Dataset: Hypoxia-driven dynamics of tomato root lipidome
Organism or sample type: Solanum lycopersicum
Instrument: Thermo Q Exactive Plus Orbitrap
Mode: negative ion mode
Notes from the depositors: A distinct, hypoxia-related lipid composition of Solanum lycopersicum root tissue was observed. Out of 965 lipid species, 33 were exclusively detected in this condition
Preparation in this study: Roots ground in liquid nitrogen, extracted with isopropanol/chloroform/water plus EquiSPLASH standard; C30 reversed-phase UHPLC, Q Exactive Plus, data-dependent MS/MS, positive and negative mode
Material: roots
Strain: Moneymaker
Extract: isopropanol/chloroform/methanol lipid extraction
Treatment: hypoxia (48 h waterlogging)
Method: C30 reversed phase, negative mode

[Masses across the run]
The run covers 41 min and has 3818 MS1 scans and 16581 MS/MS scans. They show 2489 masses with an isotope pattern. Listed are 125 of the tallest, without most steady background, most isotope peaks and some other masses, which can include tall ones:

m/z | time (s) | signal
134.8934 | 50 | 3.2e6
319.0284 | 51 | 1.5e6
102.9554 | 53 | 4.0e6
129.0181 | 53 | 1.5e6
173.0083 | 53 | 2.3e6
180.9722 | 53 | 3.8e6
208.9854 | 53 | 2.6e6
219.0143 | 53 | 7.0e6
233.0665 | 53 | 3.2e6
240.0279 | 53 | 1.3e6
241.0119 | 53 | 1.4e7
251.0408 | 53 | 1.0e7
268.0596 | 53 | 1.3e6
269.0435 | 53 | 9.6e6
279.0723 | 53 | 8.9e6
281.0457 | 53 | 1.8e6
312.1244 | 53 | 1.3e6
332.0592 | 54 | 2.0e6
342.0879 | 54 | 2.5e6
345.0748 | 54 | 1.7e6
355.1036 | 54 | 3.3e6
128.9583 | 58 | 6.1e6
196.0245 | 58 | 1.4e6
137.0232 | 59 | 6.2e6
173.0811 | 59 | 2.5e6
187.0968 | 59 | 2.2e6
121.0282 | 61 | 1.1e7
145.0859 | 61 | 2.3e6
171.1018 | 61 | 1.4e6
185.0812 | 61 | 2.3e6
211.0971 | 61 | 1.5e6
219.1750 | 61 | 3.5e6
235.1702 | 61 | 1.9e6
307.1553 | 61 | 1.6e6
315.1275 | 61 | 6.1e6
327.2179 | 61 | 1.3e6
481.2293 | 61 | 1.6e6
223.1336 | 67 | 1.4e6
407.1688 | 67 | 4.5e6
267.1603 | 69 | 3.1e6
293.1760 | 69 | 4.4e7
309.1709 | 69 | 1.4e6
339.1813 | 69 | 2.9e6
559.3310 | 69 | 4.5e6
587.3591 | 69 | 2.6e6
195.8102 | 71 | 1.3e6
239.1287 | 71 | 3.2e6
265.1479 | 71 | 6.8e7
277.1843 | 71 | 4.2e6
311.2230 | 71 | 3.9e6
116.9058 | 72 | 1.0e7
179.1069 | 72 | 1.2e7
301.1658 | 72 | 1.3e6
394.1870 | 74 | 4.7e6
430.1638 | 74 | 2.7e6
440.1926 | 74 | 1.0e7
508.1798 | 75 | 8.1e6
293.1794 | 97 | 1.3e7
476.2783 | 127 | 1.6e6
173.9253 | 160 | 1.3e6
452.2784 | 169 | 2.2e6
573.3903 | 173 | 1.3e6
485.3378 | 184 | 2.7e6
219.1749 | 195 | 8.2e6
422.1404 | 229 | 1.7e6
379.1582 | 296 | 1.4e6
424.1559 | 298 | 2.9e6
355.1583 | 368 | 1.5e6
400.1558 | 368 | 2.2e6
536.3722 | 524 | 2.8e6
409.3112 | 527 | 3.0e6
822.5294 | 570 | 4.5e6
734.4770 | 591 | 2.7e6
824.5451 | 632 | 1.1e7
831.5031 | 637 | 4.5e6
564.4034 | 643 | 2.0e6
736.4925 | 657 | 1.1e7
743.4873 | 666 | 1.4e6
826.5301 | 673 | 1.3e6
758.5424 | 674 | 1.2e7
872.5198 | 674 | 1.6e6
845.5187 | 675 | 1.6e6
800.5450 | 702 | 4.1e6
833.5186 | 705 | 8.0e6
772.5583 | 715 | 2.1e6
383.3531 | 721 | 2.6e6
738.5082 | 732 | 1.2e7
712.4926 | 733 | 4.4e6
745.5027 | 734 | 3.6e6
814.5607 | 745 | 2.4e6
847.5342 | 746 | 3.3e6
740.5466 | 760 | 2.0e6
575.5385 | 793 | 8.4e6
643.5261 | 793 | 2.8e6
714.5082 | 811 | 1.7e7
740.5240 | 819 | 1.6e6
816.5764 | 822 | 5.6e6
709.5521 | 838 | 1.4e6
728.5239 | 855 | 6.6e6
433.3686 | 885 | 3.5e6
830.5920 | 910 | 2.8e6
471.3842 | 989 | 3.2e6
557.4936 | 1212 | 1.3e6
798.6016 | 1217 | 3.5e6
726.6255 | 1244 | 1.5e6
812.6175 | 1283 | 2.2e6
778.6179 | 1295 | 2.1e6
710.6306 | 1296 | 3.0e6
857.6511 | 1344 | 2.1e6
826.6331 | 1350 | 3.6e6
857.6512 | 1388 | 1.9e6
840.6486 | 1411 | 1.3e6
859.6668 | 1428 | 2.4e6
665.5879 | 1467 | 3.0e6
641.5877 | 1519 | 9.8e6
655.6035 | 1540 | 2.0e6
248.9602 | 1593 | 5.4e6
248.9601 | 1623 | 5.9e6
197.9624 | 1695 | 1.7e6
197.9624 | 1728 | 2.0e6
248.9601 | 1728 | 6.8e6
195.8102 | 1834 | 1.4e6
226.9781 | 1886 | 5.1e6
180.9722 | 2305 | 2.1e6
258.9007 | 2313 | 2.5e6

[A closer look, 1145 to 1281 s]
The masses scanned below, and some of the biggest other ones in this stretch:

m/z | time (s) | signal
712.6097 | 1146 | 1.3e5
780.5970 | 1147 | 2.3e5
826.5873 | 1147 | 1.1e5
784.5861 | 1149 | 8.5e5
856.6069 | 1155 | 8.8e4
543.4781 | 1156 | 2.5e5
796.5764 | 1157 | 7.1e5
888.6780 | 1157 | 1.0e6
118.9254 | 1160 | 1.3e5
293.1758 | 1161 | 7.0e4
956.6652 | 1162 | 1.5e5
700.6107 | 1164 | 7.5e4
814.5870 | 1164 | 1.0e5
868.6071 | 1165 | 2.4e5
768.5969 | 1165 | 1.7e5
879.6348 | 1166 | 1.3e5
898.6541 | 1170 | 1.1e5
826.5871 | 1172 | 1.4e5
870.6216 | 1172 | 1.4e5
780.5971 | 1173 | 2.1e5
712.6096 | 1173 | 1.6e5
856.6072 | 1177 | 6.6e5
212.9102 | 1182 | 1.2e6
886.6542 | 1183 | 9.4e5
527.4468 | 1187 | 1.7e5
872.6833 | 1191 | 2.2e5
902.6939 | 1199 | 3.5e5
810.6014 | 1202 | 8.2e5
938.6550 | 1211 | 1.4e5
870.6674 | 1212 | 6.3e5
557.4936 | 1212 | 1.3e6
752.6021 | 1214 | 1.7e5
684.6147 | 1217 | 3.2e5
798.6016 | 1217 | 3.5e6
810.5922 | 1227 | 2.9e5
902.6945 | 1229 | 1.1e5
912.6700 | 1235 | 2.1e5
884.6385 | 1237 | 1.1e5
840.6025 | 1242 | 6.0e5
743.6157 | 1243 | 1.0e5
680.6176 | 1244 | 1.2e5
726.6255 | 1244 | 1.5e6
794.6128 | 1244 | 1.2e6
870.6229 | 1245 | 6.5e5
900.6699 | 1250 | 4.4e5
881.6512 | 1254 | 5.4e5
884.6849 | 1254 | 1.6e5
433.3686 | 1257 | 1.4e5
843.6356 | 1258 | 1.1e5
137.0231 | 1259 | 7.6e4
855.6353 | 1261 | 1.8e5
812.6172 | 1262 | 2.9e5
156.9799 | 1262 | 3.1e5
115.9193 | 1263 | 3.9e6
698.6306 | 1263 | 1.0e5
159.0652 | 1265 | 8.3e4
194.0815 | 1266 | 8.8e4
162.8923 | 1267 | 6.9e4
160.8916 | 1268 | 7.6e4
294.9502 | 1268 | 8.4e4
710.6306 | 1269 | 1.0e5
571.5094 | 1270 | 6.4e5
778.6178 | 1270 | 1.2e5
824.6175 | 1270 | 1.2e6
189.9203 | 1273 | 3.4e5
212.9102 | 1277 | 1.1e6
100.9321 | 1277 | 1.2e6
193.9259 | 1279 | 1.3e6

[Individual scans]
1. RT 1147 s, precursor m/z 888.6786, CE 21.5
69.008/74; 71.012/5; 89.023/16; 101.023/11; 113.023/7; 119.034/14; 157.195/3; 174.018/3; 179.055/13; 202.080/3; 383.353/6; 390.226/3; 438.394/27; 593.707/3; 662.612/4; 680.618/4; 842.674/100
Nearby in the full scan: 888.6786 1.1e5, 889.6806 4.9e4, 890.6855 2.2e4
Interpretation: The ion is C49H94NO12-. Likely class: Sphingolipids.

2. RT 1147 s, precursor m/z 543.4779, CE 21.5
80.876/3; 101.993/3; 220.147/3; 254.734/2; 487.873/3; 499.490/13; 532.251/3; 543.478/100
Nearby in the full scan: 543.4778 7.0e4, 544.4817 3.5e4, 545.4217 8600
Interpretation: The ion is C36H63O3-. A better scan would help confirm this.

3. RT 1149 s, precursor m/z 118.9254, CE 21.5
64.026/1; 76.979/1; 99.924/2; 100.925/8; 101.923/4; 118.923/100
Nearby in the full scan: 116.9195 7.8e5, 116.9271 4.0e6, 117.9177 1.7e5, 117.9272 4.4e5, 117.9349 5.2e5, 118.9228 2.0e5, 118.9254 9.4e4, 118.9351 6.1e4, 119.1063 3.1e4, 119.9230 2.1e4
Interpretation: Likely inorganic or metal-containing ion. The spectrum may be mixed.

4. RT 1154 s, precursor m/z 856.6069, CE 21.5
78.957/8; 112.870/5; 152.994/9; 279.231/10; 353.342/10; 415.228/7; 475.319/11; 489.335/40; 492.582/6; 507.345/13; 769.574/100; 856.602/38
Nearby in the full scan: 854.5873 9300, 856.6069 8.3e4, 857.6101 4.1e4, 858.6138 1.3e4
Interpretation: Assigned ions: 769.574 C44H82O8P-, 507.345 C26H52O7P-, 489.335 C26H50O6P-. C47H87NO10P-; most likely C47H88NO10P as [M-H]-. No structure assigned. Likely class: Glycerophospholipids.

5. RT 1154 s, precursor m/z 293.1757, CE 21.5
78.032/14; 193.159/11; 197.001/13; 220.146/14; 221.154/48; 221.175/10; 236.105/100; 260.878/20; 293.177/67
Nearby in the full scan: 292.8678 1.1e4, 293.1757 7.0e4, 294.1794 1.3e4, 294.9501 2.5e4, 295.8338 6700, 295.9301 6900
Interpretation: C17H25O4-; most likely C17H26O4 as [M-H]-. No structure assigned.
Structure candidates for C17H26O4 [M-H]-, most likely first:
  36% CC(C)(C)C1=CC(O)(CCC(=O)O)C=C(C(C)(C)C)C1=O
  4% CCOC(=O)C1=CC(O)(C(C)(C)C)C(=O)C(C(C)(C)C)=C1
  4% (3,5-ditert-butyl-4-hydroxyphenyl) 3-hydroxypropanoate, CC(C)(C)c1cc(OC(=O)CCO)cc(C(C)(C)C)c1O
  56% not listed

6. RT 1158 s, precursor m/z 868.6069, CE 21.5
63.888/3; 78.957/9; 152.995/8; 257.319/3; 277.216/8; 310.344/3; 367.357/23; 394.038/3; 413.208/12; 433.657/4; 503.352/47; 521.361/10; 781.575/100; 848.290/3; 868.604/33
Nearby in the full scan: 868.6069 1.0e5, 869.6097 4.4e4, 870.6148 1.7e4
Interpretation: [M-H]- of PS 18:3_24:0, C48H88NO10P (rule-based lipid annotation). Chain lengths come from the fragments; sn-positions and double-bond positions are open.

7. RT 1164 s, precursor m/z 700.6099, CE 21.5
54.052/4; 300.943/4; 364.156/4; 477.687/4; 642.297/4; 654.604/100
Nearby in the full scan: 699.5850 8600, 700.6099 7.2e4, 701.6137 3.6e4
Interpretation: The ion is C41H82NO7-. Likely class: Sphingolipids.

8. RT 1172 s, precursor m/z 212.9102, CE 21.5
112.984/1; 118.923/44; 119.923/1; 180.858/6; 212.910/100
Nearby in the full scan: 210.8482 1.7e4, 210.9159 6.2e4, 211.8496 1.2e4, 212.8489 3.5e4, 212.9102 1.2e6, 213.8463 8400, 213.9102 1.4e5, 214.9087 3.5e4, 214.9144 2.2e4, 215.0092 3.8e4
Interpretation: Likely inorganic or metal-containing ion.

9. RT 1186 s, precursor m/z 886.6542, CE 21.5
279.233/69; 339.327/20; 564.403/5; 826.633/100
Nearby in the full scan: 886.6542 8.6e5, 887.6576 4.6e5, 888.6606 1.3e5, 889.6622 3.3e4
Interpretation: Assigned ions: 826.633 C47H89NO8P-, 564.403 C29H59NO7P-, 339.327 C22H43O2-, 279.233 C18H31O2-. C49H93NO10P-; most likely C48H92NO8P as [M+HCOO]-. No structure assigned. Likely class: Glycerophospholipids.

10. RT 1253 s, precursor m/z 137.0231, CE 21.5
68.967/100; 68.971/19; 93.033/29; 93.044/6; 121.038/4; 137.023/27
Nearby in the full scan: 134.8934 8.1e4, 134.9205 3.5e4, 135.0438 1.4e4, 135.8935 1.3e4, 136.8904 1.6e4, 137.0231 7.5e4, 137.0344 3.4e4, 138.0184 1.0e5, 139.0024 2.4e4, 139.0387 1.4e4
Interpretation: Likely inorganic or metal-containing ion. A better scan would help confirm this.

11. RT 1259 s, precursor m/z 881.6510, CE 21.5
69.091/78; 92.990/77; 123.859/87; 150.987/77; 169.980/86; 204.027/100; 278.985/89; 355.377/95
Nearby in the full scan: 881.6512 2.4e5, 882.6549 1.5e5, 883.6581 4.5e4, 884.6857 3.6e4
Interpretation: Best ion formula, uncertain: C54H89O9-. A better scan would help confirm this. Some main peaks are unassigned, so the spectrum may be mixed.

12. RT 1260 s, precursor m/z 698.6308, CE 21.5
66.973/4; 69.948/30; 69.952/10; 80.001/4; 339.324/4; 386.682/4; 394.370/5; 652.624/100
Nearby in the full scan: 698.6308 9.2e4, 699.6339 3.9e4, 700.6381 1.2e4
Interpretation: Neutral losses: CH2O2 to 652.624. The ion is C42H84NO6-. Likely class: Sphingolipids. A better scan would help confirm this.

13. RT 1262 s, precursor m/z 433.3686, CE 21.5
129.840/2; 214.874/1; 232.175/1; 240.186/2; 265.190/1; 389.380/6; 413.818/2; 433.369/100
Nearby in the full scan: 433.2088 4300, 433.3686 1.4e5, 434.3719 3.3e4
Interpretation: Best ion formula, uncertain: C28H49O3-.

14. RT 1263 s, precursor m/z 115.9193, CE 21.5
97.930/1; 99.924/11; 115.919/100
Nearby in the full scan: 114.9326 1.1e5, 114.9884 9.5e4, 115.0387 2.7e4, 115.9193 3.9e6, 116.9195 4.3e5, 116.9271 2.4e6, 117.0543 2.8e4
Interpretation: Likely inorganic or metal-containing ion. A better scan would help confirm this.

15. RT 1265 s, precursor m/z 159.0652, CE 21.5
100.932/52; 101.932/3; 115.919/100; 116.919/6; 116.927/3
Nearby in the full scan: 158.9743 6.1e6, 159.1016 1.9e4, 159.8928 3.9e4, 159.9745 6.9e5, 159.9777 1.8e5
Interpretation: Likely inorganic or metal-containing ion. The spectrum may be mixed.

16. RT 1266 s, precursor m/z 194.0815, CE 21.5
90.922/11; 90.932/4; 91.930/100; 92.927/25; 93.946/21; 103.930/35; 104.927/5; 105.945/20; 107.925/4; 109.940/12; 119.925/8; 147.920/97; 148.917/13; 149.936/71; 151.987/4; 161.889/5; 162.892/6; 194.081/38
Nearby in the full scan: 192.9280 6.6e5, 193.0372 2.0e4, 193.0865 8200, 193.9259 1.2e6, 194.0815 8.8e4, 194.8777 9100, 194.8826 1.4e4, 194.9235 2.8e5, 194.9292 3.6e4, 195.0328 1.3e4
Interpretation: Likely inorganic or metal-containing ion. The spectrum may be mixed.

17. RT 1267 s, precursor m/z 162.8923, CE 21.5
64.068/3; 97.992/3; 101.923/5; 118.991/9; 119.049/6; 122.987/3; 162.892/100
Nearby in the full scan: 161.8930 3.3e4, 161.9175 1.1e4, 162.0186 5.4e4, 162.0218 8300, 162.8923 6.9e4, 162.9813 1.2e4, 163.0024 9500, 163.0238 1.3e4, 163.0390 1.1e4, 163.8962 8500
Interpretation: Likely inorganic or metal-containing ion. A better scan would help confirm this.

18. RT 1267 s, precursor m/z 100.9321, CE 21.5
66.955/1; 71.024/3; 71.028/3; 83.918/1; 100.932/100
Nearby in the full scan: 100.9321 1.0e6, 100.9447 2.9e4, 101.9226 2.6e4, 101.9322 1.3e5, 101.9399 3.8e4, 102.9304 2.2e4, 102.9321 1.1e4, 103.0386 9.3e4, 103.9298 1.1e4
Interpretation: Likely inorganic or metal-containing ion. A better scan would help confirm this.

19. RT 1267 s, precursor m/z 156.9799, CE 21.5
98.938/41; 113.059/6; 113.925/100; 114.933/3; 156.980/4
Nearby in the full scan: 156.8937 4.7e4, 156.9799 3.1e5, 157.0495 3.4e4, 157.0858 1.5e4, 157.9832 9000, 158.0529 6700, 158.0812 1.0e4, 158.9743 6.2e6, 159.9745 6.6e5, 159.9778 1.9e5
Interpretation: Likely inorganic or metal-containing ion.

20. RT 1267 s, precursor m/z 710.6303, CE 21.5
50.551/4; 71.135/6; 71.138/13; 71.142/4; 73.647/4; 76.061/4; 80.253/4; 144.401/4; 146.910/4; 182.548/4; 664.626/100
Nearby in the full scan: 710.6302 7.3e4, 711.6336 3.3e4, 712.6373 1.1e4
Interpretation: The ion is C43H84NO6-.

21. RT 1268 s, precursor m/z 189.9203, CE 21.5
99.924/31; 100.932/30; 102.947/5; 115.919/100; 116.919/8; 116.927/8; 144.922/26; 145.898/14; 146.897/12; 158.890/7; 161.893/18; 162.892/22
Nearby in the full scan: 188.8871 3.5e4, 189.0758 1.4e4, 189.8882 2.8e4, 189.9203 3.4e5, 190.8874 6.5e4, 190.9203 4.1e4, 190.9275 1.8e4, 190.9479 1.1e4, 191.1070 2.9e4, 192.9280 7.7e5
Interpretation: Likely inorganic or metal-containing ion.

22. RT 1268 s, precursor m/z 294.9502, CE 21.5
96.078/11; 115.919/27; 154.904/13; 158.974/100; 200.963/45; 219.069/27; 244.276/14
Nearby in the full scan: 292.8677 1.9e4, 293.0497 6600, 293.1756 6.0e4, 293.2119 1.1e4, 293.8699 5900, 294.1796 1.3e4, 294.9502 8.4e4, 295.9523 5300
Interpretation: Likely inorganic or metal-containing ion.

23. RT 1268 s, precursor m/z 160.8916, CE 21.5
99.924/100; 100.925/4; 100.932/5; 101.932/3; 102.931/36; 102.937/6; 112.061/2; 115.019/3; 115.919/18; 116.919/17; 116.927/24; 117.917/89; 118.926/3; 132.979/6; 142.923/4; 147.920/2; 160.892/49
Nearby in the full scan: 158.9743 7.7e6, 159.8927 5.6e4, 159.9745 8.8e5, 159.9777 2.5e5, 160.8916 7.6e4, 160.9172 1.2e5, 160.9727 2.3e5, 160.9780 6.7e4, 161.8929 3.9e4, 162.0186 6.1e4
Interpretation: Likely inorganic or metal-containing ion. The spectrum may be mixed.

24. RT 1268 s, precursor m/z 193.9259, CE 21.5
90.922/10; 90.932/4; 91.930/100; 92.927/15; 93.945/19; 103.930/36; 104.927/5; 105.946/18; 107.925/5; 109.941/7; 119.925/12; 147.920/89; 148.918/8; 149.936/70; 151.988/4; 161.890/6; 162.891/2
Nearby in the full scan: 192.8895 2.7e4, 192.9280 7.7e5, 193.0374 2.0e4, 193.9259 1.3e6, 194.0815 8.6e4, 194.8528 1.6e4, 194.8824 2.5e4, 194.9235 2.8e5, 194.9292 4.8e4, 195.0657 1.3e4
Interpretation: Likely inorganic or metal-containing ion.

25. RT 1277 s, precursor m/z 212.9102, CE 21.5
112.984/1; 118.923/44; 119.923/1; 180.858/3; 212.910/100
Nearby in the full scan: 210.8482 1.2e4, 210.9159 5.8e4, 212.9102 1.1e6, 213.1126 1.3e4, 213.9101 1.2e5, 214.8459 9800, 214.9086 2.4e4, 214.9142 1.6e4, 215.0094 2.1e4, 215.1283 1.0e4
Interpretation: Likely inorganic or metal-containing ion.

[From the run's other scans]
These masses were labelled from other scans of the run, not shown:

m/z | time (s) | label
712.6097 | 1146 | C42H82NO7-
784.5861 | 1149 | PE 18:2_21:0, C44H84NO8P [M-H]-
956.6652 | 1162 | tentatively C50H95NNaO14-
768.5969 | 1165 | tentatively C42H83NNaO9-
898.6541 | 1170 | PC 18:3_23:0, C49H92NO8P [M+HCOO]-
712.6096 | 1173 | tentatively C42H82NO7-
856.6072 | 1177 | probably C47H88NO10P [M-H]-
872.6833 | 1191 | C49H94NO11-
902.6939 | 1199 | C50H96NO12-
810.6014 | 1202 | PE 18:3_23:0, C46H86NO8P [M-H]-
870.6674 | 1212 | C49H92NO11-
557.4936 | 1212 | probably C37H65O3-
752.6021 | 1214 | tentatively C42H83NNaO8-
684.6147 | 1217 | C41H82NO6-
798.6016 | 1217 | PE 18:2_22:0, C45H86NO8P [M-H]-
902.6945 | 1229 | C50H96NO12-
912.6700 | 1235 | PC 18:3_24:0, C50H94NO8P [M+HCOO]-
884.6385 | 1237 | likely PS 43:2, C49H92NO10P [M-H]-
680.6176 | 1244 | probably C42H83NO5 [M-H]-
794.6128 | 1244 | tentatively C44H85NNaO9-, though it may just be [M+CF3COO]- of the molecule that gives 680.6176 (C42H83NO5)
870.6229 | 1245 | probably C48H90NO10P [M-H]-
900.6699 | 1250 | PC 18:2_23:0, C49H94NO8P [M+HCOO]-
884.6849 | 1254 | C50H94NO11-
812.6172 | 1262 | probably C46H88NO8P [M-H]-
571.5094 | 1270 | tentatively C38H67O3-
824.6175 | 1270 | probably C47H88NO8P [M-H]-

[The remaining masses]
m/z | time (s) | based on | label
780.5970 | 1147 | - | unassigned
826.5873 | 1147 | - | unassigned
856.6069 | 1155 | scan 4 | probably C47H88NO10P [M-H]-
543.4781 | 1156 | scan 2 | probably C36H63O3-
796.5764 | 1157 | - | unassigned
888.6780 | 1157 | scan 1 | C49H94NO12-
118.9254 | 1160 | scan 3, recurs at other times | probably an inorganic or metal-containing ion (perhaps background, or a peak's tail)
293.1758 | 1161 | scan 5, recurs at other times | probably C17H26O4 [M-H]- (perhaps background, or a peak's tail)
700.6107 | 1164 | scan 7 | C41H82NO7-
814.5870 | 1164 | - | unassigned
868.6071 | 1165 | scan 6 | PS 18:3_24:0, C48H88NO10P [M-H]-
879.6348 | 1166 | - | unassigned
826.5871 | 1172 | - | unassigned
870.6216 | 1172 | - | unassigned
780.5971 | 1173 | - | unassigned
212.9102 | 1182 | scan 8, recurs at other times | probably an inorganic or metal-containing ion (perhaps background, or a peak's tail)
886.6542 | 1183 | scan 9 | probably C48H92NO8P [M+HCOO]-
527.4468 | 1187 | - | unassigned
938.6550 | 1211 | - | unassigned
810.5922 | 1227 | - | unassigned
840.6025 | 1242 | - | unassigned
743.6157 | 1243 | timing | probably [M+NO3]- of the molecule that gives 680.6176 (C42H83NO5)
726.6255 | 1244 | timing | probably [M+HCOO]- of the molecule that gives 680.6176 (C42H83NO5)
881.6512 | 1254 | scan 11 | tentatively C54H89O9- (the spectrum may be mixed)
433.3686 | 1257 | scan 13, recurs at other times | tentatively C28H49O3- (perhaps background, or a peak's tail)
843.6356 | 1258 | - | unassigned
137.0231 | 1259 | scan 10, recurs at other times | probably an inorganic or metal-containing ion (perhaps background, or a peak's tail)
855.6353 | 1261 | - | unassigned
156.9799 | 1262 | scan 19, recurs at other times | probably an inorganic or metal-containing ion (perhaps background, or a peak's tail)
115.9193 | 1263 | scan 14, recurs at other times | probably an inorganic or metal-containing ion (perhaps background, or a peak's tail)
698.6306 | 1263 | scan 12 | probably C42H84NO6-
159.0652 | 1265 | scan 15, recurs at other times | probably an inorganic or metal-containing ion (perhaps background, or a peak's tail)
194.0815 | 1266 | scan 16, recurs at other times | probably an inorganic or metal-containing ion (perhaps background, or a peak's tail)
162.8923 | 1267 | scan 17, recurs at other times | probably an inorganic or metal-containing ion (perhaps background, or a peak's tail)
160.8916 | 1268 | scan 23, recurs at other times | probably an inorganic or metal-containing ion (perhaps background, or a peak's tail)
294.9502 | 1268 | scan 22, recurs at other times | probably an inorganic or metal-containing ion (perhaps background, or a peak's tail)
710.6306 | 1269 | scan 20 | C43H84NO6-
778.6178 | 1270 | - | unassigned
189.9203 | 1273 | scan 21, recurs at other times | probably an inorganic or metal-containing ion (perhaps background, or a peak's tail)
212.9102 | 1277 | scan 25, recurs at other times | probably an inorganic or metal-containing ion (perhaps background, or a peak's tail)
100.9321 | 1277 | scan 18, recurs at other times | probably an inorganic or metal-containing ion (perhaps background, or a peak's tail)
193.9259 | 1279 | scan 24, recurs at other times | probably an inorganic or metal-containing ion (perhaps background, or a peak's tail)

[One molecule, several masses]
- At 1244 s, 3 masses probably come from one molecule, C42H83NO5: 680.6176 [M-H]-, 726.6255 [M+HCOO]- and 743.6157 [M+NO3]-.